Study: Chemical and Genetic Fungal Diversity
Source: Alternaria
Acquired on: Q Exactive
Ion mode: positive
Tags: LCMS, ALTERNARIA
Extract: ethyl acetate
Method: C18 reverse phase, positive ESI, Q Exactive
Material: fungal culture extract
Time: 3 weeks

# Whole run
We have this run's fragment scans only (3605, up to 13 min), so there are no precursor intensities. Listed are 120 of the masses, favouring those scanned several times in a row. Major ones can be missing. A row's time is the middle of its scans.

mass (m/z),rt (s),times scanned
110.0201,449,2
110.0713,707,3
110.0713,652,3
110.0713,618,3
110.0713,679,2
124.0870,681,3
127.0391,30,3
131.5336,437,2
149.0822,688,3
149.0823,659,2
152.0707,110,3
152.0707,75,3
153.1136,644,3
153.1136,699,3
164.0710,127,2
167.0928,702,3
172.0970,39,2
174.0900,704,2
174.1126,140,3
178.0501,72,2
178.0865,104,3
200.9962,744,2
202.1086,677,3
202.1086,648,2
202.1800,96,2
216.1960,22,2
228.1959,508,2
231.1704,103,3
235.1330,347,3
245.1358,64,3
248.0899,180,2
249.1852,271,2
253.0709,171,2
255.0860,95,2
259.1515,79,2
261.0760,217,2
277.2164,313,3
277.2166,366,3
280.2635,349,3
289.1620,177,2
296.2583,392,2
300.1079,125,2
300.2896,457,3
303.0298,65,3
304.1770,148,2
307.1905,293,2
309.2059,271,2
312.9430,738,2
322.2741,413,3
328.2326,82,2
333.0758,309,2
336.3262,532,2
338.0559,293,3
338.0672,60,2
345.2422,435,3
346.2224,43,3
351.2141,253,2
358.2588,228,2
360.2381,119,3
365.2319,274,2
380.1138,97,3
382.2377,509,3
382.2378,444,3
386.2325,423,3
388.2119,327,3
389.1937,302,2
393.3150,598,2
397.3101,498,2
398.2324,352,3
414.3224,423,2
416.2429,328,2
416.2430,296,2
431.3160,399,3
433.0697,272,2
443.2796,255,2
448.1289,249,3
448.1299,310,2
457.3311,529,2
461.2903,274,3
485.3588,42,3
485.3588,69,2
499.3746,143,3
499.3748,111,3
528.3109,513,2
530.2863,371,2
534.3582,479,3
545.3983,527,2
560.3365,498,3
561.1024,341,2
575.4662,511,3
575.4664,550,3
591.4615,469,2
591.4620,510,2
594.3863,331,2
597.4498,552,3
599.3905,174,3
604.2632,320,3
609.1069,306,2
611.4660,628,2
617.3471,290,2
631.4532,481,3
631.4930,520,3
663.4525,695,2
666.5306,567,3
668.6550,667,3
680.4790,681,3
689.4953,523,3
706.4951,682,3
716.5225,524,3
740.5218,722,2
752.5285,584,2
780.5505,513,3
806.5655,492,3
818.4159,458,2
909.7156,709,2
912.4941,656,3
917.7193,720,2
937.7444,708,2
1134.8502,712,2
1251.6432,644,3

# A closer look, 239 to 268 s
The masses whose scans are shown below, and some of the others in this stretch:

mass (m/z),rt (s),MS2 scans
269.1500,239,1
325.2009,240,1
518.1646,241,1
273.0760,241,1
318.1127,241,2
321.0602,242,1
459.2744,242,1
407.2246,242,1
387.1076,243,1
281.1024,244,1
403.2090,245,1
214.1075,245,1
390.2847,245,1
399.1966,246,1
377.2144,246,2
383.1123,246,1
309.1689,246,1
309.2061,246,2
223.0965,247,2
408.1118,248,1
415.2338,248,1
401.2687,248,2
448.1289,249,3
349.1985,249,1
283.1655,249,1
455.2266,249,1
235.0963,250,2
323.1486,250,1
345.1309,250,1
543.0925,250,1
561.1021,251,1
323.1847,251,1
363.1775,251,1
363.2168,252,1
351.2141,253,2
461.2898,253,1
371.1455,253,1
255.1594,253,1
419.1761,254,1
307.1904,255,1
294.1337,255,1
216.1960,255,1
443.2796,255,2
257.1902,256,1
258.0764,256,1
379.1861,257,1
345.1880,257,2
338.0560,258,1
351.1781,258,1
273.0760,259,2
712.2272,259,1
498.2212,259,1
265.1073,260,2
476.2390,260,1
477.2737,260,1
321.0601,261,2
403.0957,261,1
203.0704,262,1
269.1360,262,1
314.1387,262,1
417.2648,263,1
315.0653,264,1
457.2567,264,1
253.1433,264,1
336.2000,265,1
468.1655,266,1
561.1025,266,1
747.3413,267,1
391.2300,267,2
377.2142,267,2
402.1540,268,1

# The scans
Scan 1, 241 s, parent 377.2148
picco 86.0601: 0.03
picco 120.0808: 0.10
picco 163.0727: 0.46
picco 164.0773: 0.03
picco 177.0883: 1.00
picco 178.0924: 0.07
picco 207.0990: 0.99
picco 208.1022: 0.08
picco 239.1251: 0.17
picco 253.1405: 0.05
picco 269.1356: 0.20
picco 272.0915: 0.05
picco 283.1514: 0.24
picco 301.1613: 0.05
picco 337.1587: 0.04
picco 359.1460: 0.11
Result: [M+H]+ of C14H28N6O6; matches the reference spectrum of COCN(CO)c1nc(N(COC)COC)nc(N(COC)COC)n1.
Fragment ions:
- 163.0727 C6H7N6+
- 177.0883 C7H9N6+
- 207.0990 C8H11N6O+
- 253.1405 C9H21N2O6+
- 283.1514 C11H19N6O3+
- 301.1613 C11H21N6O4+

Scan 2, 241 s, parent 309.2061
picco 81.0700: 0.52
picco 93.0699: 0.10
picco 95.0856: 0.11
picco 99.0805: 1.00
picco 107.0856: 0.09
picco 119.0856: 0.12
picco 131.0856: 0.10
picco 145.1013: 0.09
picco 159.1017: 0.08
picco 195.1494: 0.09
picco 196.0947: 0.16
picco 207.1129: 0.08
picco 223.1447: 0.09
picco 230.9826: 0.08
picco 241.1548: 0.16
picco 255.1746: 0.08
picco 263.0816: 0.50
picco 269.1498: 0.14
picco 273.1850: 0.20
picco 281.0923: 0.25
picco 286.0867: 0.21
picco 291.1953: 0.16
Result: Composition C18H29O4+; not identified further. Confidence 1.00.
Fragment ions:
- 81.0700 C6H9+
- 93.0699 C7H9+
- 95.0856 C7H11+
- 99.0805 C6H11O+
- 107.0856 C8H11+
- 119.0856 C9H11+
- 131.0856 C10H11+
- 145.1013 C11H13+
- 159.1017 C8H15O3+
- 255.1746 C18H23O+
- 273.1850 C18H25O2+
- 291.1953 C18H27O3+

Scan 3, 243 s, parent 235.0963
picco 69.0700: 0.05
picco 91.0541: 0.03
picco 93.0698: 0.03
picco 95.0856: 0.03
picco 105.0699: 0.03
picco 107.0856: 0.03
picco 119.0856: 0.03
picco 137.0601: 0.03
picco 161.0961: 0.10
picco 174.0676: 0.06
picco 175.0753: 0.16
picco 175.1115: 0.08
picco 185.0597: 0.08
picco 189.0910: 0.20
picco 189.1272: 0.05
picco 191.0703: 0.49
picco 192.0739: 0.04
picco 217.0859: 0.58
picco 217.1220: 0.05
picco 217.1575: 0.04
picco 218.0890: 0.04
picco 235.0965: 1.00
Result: Ion C13H15O4+, likely [M+H]+ of C13H14O4; structure open. Confidence 0.82.
Fragment ions:
- 69.0700 C5H9+
- 91.0541 C7H7+
- 93.0698 C7H9+
- 95.0856 C7H11+
- 105.0699 C8H9+
- 107.0856 C8H11+
- 119.0856 C9H11+
- 137.0601 C8H9O2+
- 161.0961 C11H13O+
- 175.0753 C11H11O2+
- 185.0597 C12H9O2+
- 189.0910 C12H13O2+
- 191.0703 C11H11O3+
- 217.0859 C13H13O3+
- 235.0965 precursor

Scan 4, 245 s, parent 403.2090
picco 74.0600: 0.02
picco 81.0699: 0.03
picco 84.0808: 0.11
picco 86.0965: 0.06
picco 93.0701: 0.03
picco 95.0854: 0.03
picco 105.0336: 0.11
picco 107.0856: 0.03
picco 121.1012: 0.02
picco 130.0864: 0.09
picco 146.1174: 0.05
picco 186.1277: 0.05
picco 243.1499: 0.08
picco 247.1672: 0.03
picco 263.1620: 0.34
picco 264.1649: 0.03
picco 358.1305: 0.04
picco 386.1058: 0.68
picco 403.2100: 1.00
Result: Fragments with one fitting formula: 146.1174 C7H16NO2+, 130.0864 C6H12NO2+, 86.0965 C5H12N+, 84.0808 C5H10N+.

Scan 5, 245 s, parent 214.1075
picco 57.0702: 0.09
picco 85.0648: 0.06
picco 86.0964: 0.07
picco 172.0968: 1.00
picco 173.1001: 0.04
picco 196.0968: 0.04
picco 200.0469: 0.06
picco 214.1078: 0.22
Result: Composition C10H16NO4+; not identified further. Confidence 1.00.
Fragment ions:
- 57.0702 C4H9+
- 85.0648 C5H9O+
- 86.0964 C5H12N+
- 172.0968 C8H14NO3+
- 196.0968 C10H14NO3+
- 214.1078 precursor

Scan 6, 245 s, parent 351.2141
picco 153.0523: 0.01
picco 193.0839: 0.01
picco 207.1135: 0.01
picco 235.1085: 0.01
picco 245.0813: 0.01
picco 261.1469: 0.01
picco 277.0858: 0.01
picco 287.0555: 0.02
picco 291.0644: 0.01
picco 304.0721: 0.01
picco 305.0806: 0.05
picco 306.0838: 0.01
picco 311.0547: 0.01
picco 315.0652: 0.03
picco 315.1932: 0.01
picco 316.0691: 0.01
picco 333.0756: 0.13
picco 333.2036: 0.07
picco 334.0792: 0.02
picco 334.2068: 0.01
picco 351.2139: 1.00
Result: Ion C18H32NaO5+, likely [M+Na]+ of C18H32O5; structure open.

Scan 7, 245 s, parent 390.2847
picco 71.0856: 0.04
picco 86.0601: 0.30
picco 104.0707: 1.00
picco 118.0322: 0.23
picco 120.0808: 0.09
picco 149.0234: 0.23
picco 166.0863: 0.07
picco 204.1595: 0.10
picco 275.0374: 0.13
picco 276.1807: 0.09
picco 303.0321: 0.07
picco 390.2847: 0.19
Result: Tentative composition C20H40NO6+. Another ion of the same compound would help confirm this. Confidence 0.72.
Fragment ions:
- 86.0601 C4H8NO+
- 104.0707 C4H10NO2+
- 120.0808 C8H10N+
- 149.0234 C8H5O3+
- 166.0863 C9H12NO2+
- 204.1595 C10H22NO3+
- 276.1807 C13H26NO5+
- 390.2847 precursor

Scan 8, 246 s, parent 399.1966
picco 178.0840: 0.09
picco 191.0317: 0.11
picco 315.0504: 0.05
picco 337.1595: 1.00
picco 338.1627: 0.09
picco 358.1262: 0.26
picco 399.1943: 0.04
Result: Appears at about the same time as scan 1, and together they fit one molecule, C14H28N6O6, as [M+H]+ there and [M+Na]+ here. [M+Na]+ of C14H28N6O6, probably COCN(CO)c1nc(N(COC)COC)nc(N(COC)COC)n1. Confidence 0.79.
Possible structures for C14H28N6O6 [M+Na]+ (probability):
- COCN(CO)c1nc(N(COC)COC)nc(N(COC)COC)n1 (0.79)
- something else (0.21)
Fragment ions:
- 178.0840 C8H13NNaO2+
- 337.1595 C12H22N6NaO4+
- 399.1943 precursor

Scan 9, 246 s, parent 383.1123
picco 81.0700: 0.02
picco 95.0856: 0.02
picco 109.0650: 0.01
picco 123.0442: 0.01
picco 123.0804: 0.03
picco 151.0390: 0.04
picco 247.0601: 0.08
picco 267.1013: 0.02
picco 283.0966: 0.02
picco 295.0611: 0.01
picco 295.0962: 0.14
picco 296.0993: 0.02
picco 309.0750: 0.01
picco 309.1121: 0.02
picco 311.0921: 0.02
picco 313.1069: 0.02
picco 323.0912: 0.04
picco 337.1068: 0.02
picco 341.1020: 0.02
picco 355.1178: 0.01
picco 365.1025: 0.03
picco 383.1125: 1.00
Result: Composition C21H19O7+; not identified further. Confidence 0.98.
Fragment ions:
- 81.0700 C6H9+
- 95.0856 C7H11+
- 109.0650 C7H9O+
- 123.0442 C7H7O2+
- 123.0804 C8H11O+
- 151.0390 C8H7O3+
- 247.0601 C13H11O5+
- 267.1013 C17H15O3+
- 283.0966 C17H15O4+
- 295.0611 C17H11O5+
- 295.0962 C18H15O4+
- 309.0750 C18H13O5+
- 309.1121 C19H17O4+
- 311.0921 C18H15O5+
- 313.1069 C18H17O5+
- 323.0912 C19H15O5+
- 337.1068 C20H17O5+
- 341.1020 C19H17O6+
- 355.1178 C20H19O6+
- 365.1025 C21H17O6+
- 383.1125 precursor

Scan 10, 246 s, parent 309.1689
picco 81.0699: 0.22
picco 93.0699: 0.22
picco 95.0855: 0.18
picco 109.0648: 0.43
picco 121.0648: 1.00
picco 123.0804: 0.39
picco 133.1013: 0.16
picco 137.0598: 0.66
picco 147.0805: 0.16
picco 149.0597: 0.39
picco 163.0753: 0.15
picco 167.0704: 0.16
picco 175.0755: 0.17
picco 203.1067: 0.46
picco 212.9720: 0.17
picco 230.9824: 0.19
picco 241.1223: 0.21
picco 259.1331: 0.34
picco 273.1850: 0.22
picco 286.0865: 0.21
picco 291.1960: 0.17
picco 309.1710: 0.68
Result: Composition C17H25O5+; not identified further. Confidence 0.99.
Fragment ions:
- 81.0699 C6H9+
- 93.0699 C7H9+
- 95.0855 C7H11+
- 109.0648 C7H9O+
- 121.0648 C8H9O+
- 123.0804 C8H11O+
- 133.1013 C10H13+
- 137.0598 C8H9O2+
- 147.0805 C10H11O+
- 149.0597 C9H9O2+
- 163.0753 C10H11O2+
- 167.0704 C9H11O3+
- 175.0755 C11H11O2+
- 203.1067 C13H15O2+
- 241.1223 C16H17O2+
- 259.1331 C16H19O3+
- 309.1710 precursor

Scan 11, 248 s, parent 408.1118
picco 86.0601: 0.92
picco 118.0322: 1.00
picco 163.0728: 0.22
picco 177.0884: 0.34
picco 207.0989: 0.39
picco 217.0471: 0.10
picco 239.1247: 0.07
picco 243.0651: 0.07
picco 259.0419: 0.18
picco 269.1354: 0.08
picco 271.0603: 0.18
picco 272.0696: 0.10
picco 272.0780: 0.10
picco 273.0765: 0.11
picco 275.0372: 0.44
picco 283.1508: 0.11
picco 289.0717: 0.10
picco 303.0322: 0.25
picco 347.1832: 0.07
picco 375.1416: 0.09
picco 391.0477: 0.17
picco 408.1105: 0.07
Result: Tentative composition C19H22NO7S+. Confidence 0.83.
Fragment ions:
- 86.0601 C4H8NO+
- 118.0322 C4H8NOS+
- 243.0651 C14H11O4+
- 259.0419 C14H11O3S+
- 271.0603 C15H11O5+
- 273.0765 C15H13O5+
- 275.0372 C14H11O4S+
- 289.0717 C15H13O6+
- 303.0322 C15H11O5S+
- 408.1105 precursor

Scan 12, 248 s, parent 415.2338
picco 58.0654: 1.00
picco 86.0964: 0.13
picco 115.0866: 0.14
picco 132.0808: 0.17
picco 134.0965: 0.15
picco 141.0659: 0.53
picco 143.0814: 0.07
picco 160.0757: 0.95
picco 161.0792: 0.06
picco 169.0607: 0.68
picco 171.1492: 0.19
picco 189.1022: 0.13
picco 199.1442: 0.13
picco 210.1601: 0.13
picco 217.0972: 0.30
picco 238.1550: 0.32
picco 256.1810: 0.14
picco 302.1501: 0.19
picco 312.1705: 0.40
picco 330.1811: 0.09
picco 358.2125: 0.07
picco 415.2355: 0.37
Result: Likely Tentoxin, CC(C)CC1NC(=O)C(C)N(C)C(=O)CNC(=O)C(=Cc2ccccc2)N(C)C1=O or a close isomer (C22H30N4O4, [M+H]+). Confidence 0.79. Class: Carboxylic acids and derivatives.
Fragment ions:
- 58.0654 C3H8N+
- 86.0964 C5H12N+
- 115.0866 C5H11N2O+
- 132.0808 C9H10N+
- 134.0965 C9H12N+
- 141.0659 C6H9N2O2+
- 143.0814 C6H11N2O2+
- 160.0757 C10H10NO+
- 169.0607 C7H9N2O3+
- 171.1492 C9H19N2O+
- 189.1022 C11H13N2O+
- 199.1442 C10H19N2O2+
- 210.1601 C11H20N3O+
- 217.0972 C12H13N2O2+
- 238.1550 C12H20N3O2+
- 256.1810 C16H22N3+
- 302.1501 C16H20N3O3+
- 312.1705 C18H22N3O2+
- 330.1811 C18H24N3O3+
- 358.2125 C20H28N3O3+
- 415.2355 precursor

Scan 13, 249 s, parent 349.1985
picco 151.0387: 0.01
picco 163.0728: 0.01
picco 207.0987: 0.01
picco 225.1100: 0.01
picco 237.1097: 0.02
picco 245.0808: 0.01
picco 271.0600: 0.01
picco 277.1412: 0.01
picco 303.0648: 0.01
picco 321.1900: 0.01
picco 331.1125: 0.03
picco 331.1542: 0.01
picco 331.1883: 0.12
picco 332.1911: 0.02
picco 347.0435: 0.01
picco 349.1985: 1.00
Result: Ion C18H30NaO5+, likely [M+Na]+ of C18H30O5; structure open. Confidence 0.91.
Possible structures for C18H30O5 [M+Na]+ (probability):
- 2,3-Dinor-PGE1, CCCCCC(O)C=CC1C(O)CC(=O)C1CCCCC(=O)O (0.07)
- 16-D1c-PhytoP, CCC(O)C=CC1C(=O)CC(O)C1CCCCCCCC(=O)O (0.07)
- something else (0.86)
Fragment ions:
- 151.0387 C8H7O3+
- 163.0728 C8H12NaO2+
- 207.0987 C10H16NaO3+
- 225.1100 C10H18NaO4+
- 237.1097 C11H18NaO4+
- 277.1412 C14H22NaO4+
- 331.1883 C18H28NaO4+
- 349.1985 precursor

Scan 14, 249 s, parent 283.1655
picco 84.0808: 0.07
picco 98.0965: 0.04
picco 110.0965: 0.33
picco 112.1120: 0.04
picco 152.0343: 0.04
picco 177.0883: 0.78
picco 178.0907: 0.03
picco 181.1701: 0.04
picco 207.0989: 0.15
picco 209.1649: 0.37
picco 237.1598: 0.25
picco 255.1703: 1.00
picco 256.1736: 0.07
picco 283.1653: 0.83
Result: Ion C14H23N2O4+, likely [M+H]+ of C14H22N2O4; structure open. Confidence 0.83. Class: Carboxylic acids and derivatives.
Fragment ions:
- 84.0808 C5H10N+
- 98.0965 C6H12N+
- 110.0965 C7H12N+
- 209.1649 C12H21N2O+
- 237.1598 C13H21N2O2+
- 255.1703 C13H23N2O3+
- 283.1653 precursor

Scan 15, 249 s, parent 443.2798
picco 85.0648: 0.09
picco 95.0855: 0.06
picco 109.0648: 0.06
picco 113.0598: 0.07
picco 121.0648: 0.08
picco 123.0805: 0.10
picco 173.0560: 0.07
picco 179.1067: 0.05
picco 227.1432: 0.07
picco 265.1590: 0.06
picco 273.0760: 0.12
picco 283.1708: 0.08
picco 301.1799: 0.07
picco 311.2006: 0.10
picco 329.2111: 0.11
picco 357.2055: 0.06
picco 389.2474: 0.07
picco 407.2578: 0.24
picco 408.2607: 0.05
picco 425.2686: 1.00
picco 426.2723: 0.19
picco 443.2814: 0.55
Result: Composition C27H39O5+; not identified further. Confidence 1.00.
Fragment ions:
- 85.0648 C5H9O+
- 95.0855 C7H11+
- 109.0648 C7H9O+
- 113.0598 C6H9O2+
- 121.0648 C8H9O+
- 123.0805 C8H11O+
- 179.1067 C11H15O2+
- 227.1432 C16H19O+
- 265.1590 C19H21O+
- 273.0760 C15H13O5+
- 301.1799 C19H25O3+
- 311.2006 C21H27O2+
- 329.2111 C21H29O3+
- 357.2055 C22H29O4+
- 389.2474 C27H33O2+
- 407.2578 C27H35O3+
- 425.2686 C27H37O4+
- 443.2814 precursor

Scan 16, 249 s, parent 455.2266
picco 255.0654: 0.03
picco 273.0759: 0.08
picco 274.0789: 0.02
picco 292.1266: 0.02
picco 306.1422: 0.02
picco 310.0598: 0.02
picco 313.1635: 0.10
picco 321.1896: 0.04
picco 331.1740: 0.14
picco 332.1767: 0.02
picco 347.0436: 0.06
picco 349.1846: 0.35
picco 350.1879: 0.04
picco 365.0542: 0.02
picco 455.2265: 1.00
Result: Ion C22H32N4NaO5+, likely [M+Na]+ of C22H32N4O5; structure open. A better scan would help confirm this. Confidence 0.78.
Possible structures for C22H32N4O5 [M+Na]+ (probability):
- CC(C)CC1NC(=O)C(C)N(C)C(=O)CNC(=O)C(C(O)c2ccccc2)N(C)C1=O (0.37)
- something else (0.63)
Fragment ions:
- 255.0654 C15H11O4+
- 273.0759 C15H13O5+
- 292.1266 C12H19N3NaO4+
- 306.1422 C13H21N3NaO4+
- 313.1635 C15H22N4NaO2+
- 321.1896 C14H26N4NaO3+
- 331.1740 C15H24N4NaO3+
- 349.1846 C15H26N4NaO4+
- 455.2265 precursor

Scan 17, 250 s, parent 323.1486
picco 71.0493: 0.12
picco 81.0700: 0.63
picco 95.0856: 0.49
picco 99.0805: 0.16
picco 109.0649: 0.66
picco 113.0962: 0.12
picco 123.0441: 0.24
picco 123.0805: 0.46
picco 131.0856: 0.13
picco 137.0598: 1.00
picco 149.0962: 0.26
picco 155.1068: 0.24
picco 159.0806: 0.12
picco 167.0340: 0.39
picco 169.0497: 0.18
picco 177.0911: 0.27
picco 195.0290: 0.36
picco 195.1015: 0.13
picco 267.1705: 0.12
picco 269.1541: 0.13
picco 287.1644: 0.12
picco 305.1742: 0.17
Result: Likely COC1CCCC(C)OC(=O)Cc2cc(O)cc(O)c2C(=O)C1 or a close isomer (C17H22O6, [M+H]+). Confidence 0.81.
Possible structures for C17H22O6 [M+H]+ (probability):
- COC1CCCC(C)OC(=O)Cc2cc(O)cc(O)c2C(=O)C1 (0.27)
- COC1CCC(=O)c2c(O)cc(O)cc2CC(=O)OC(C)CC1 (0.09)
- 7-methoxyresorcylide, COC1CCCC(C)OC(=O)c2c(O)cc(O)cc2CC(=O)C1 (0.03)
- something else (0.61)
Fragment ions:
- 71.0493 C4H7O+
- 81.0700 C6H9+
- 95.0856 C7H11+
- 99.0805 C6H11O+
- 109.0649 C7H9O+
- 113.0962 C7H13O+
- 123.0441 C7H7O2+
- 123.0805 C8H11O+
- 131.0856 C10H11+
- 137.0598 C8H9O2+
- 149.0962 C10H13O+
- 155.1068 C9H15O2+
- 159.0806 C11H11O+
- 167.0340 C8H7O4+
- 169.0497 C8H9O4+
- 177.0911 C11H13O2+
- 195.0290 C9H7O5+
- 195.1015 C11H15O3+

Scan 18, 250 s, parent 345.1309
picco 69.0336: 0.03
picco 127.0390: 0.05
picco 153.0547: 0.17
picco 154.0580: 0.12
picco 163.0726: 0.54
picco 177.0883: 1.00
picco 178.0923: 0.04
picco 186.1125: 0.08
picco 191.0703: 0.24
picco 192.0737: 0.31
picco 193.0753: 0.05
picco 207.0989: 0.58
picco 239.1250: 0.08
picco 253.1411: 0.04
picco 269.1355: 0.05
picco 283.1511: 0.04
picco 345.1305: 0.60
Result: Comes out with scan 17, and the two masses fit one molecule, C17H22O6, as [M+H]+ there and [M+Na]+ here. So this ion is probably C17H22NaO6+.
Fragment ions:
- 127.0390 C6H7O3+
- 153.0547 C8H9O3+
- 163.0726 C8H12NaO2+
- 177.0883 C9H14NaO2+
- 191.0703 C11H11O3+
- 207.0989 C10H16NaO3+
- 345.1305 precursor

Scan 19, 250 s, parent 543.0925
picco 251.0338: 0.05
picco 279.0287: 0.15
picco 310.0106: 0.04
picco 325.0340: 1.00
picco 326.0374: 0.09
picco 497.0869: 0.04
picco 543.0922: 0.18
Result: Level 4: C29H19O11+.
Fragment ions:
- 325.0340 C17H9O7+
- 497.0869 C28H17O9+
- 543.0922 precursor

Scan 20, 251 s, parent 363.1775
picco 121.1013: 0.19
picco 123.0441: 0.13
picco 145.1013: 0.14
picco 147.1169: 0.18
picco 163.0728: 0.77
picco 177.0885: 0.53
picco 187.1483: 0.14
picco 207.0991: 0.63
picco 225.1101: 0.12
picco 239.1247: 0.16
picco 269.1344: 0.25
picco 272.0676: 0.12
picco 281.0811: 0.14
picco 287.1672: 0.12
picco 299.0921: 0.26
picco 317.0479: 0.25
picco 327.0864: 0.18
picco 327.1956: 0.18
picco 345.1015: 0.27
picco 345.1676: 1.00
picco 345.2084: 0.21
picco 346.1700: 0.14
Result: Mass differences fit H2O to 345.1676. Fragments with one fitting formula: 147.1169 C11H15+, 145.1013 C11H13+, 123.0441 C7H7O2+. Candidate ion formulas, none certain: C18H28NaO6+ 0.08.

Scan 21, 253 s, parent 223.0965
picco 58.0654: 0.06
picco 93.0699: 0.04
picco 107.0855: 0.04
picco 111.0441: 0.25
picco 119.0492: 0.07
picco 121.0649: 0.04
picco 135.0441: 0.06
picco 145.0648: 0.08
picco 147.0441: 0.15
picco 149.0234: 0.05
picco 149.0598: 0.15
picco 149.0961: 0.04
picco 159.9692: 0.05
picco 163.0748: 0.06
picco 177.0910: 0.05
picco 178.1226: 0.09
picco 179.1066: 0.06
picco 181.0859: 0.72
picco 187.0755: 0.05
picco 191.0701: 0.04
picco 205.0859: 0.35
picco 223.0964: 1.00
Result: Composition C12H15O4+; not identified further. Confidence 1.00.
Fragment ions:
- 93.0699 C7H9+
- 107.0855 C8H11+
- 111.0441 C6H7O2+
- 119.0492 C8H7O+
- 121.0649 C8H9O+
- 135.0441 C8H7O2+
- 145.0648 C10H9O+
- 147.0441 C9H7O2+
- 149.0234 C8H5O3+
- 149.0598 C9H9O2+
- 149.0961 C10H13O+
- 163.0748 C10H11O2+
- 177.0910 C11H13O2+
- 179.1066 C11H15O2+
- 181.0859 C10H13O3+
- 187.0755 C12H11O2+
- 191.0701 C11H11O3+
- 205.0859 C12H13O3+
- 223.0964 precursor

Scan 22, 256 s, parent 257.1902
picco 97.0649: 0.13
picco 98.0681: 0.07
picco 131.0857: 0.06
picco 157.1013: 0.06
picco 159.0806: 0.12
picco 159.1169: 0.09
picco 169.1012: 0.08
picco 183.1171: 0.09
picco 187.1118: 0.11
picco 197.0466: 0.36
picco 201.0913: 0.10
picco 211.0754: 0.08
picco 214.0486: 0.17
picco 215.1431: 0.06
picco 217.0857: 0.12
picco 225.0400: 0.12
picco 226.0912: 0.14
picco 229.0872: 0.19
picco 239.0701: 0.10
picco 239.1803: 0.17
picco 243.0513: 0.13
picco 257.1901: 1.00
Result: Tentative composition C18H25O+.

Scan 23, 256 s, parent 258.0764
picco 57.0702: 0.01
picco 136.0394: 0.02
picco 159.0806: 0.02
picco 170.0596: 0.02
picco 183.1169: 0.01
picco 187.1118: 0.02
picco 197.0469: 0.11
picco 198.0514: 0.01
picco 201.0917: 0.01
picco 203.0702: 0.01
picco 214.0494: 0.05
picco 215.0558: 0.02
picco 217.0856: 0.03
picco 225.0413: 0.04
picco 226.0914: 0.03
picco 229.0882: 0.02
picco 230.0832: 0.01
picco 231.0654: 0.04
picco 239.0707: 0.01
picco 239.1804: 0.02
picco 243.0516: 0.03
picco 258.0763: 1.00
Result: Ion C14H12NO4+, likely [M+H]+ of C14H11NO4; structure open. Confidence 0.91.
Fragment ions:
- 136.0394 C7H6NO2+
- 159.0806 C11H11O+
- 170.0596 C11H8NO+
- 197.0469 C12H7NO2+•
- 203.0702 C12H11O3+
- 214.0494 C12H8NO3+
- 225.0413 C13H7NO3+•
- 231.0654 C13H11O4+
- 258.0763 precursor

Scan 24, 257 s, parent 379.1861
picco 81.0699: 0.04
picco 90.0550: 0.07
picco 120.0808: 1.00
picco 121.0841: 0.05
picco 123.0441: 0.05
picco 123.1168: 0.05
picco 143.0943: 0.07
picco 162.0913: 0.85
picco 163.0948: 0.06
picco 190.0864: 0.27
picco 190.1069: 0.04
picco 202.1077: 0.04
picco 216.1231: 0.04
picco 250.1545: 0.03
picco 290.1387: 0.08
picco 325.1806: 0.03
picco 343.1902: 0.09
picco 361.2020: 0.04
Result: Ion C19H27N2O6+, likely [M+H]+ of C19H26N2O6; structure open. Confidence 0.92.
Possible structures for C19H26N2O6 [M+H]+ (probability):
- CC(=O)NC(Cc1ccccc1)C(=O)OC(C(=O)NC(C)C(=O)O)C(C)C (in silico) (0.12)
- something else (0.88)
Fragment ions:
- 90.0550 C3H8NO2+
- 120.0808 C8H10N+
- 123.0441 C7H7O2+
- 123.1168 C9H15+
- 162.0913 C10H12NO+
- 190.0864 C11H12NO2+
- 190.1069 C8H16NO4+
- 202.1077 C9H16NO4+
- 216.1231 C10H18NO4+
- 290.1387 C16H20NO4+

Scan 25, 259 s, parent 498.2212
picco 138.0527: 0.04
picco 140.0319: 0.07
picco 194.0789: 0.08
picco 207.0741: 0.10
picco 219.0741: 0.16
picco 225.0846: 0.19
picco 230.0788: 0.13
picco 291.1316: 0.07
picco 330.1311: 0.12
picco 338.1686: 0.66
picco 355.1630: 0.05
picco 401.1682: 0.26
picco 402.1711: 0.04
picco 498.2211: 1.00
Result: Tentative composition C24H33N3NaO7+. Confidence 0.51.
Fragment ions:
- 138.0527 C5H9NNaO2+
- 140.0319 C4H7NNaO3+
- 194.0789 C8H13NNaO3+
- 207.0741 C8H12N2NaO3+
- 219.0741 C9H12N2NaO3+
- 225.0846 C8H14N2NaO4+
- 230.0788 C11H13NNaO3+
- 291.1316 C13H20N2NaO4+
- 330.1311 C16H21NNaO5+
- 338.1686 C14H25N3NaO5+
- 355.1630 C18H24N2NaO4+
- 401.1682 C19H26N2NaO6+
- 498.2211 precursor

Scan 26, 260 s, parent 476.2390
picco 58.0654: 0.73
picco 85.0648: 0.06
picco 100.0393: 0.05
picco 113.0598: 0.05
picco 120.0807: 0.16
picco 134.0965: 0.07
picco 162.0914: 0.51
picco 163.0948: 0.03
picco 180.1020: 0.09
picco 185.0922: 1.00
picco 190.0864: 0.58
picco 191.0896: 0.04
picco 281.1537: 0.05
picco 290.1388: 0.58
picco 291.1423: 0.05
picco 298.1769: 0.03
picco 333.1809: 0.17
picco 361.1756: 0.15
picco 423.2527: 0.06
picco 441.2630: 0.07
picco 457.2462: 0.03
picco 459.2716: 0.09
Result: Fragments with one fitting formula: 134.0965 C9H12N+, 120.0807 C8H10N+, 113.0598 C6H9O2+, 85.0648 C5H9O+, 58.0654 C3H8N+. Candidate ion formulas, none certain: C24H34N3O7+ 0.42.

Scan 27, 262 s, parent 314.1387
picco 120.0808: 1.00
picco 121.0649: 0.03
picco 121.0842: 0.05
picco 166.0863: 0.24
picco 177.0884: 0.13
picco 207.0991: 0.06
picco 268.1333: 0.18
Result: Ion C18H20NO4+, likely [M+H]+ of C18H19NO4; structure open. Confidence 0.96. Class: Carboxylic acids and derivatives.
Possible structures for C18H19NO4 [M+H]+ (probability):
- O=C(NC(Cc1ccccc1)C(=O)O)C(O)Cc1ccccc1 (in silico) (0.14)
- O=C(O)C(Cc1ccccc1)NC1OC(=O)C2C3C=CC(C3)C12 (0.05)
- something else (0.81)
Fragment ions:
- 120.0808 C8H10N+
- 166.0863 C9H12NO2+
- 268.1333 C17H18NO2+

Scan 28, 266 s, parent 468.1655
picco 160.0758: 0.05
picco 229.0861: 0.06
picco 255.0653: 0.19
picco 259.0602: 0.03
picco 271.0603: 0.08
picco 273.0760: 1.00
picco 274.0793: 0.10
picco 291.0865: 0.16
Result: Composition C25H26NO8+; not identified further. Confidence 0.96.
Fragment ions:
- 160.0758 C10H10NO+
- 229.0861 C14H13O3+
- 255.0653 C15H11O4+
- 271.0603 C15H11O5+
- 273.0760 C15H13O5+
- 291.0865 C15H15O6+

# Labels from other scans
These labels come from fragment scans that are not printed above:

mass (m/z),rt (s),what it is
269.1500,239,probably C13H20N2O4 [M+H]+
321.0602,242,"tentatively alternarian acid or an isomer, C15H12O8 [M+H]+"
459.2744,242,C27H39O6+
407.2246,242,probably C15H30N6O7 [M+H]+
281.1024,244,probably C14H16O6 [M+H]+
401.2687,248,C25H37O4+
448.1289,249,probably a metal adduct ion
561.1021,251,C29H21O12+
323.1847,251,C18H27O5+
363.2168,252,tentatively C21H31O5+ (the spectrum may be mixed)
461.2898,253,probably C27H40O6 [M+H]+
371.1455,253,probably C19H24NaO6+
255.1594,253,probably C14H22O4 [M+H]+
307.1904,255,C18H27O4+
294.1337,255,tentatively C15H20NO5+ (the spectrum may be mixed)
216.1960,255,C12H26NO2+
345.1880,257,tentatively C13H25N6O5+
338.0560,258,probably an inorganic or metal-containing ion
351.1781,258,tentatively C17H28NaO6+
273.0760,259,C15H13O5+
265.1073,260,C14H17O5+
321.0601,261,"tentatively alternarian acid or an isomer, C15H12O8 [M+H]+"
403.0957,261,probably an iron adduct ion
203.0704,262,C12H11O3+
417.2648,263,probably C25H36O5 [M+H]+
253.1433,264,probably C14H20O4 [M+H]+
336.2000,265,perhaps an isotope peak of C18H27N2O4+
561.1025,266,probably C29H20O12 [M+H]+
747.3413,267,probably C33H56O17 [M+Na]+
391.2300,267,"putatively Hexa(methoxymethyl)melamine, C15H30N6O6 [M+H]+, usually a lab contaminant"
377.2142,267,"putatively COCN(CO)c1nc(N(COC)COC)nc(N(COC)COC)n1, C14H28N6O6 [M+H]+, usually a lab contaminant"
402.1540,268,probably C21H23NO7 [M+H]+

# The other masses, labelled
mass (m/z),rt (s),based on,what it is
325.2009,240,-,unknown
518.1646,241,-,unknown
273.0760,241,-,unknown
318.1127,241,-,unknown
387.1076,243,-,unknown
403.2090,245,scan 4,unknown
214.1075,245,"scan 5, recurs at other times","C10H16NO4+ (perhaps background, or a peak's tail)"
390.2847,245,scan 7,tentatively C20H40NO6+
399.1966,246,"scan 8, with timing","probably [M+Na]+ of the molecule that gives 377.2144 (putatively COCN(CO)c1nc(N(COC)COC)nc(N(COC)COC)n1), usually a lab contaminant"
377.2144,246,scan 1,"putatively COCN(CO)c1nc(N(COC)COC)nc(N(COC)COC)n1, C14H28N6O6 [M+H]+, usually a lab contaminant"
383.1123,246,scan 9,C21H19O7+
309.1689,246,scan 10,C17H25O5+
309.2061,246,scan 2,C18H29O4+
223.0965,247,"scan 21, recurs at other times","C12H15O4+ (perhaps background, or a peak's tail)"
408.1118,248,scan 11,tentatively C19H22NO7S+
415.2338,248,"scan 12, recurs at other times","likely Tentoxin or an isomer, C22H30N4O4 [M+H]+ (perhaps background, or a peak's tail)"
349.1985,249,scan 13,probably C18H30O5 [M+Na]+
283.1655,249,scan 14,probably C14H22N2O4 [M+H]+
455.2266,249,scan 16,probably C22H32N4O5 [M+Na]+
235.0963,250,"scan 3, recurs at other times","probably C13H14O4 [M+H]+ (perhaps background, or a peak's tail)"
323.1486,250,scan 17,"likely COC1CCCC(C)OC(=O)Cc2cc(O)cc(O)c2C(=O)C1 or an isomer, C17H22O6 [M+H]+"
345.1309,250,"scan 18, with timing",probably [M+Na]+ of the molecule that gives 323.1486 (likely COC1CCCC(C)OC(=O)Cc2cc(O)cc(O)c2C(=O)C1 or an isomer)
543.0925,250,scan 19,C29H19O11+
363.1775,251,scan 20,unknown
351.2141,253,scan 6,probably C18H32O5 [M+Na]+
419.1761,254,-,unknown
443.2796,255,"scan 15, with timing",probably [M+H-H2O]+ of the molecule that gives 461.2898 (C27H40O6)
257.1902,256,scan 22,tentatively C18H25O+
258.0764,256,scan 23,probably C14H11NO4 [M+H]+
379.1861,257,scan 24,probably C19H26N2O6 [M+H]+
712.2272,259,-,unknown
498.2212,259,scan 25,tentatively C24H33N3NaO7+
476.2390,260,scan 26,unknown
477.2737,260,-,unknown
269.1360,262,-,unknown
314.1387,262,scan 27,probably C18H19NO4 [M+H]+
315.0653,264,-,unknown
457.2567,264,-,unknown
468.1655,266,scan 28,C25H26NO8+

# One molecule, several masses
- At 246 s, 2 masses probably come from one molecule, putatively COCN(CO)c1nc(N(COC)COC)nc(N(COC)COC)n1 (C14H28N6O6), usually a lab contaminant: 377.2144 [M+H]+ and 399.1966 [M+Na]+.
- At 250 s, 2 masses probably come from one molecule, likely COC1CCCC(C)OC(=O)Cc2cc(O)cc(O)c2C(=O)C1 or an isomer (C17H22O6): 323.1486 [M+H]+ and 345.1309 [M+Na]+.
- At 253 s, 2 masses probably come from one molecule, C27H40O6: 461.2898 [M+H]+ and 443.2796 [M+H-H2O]+.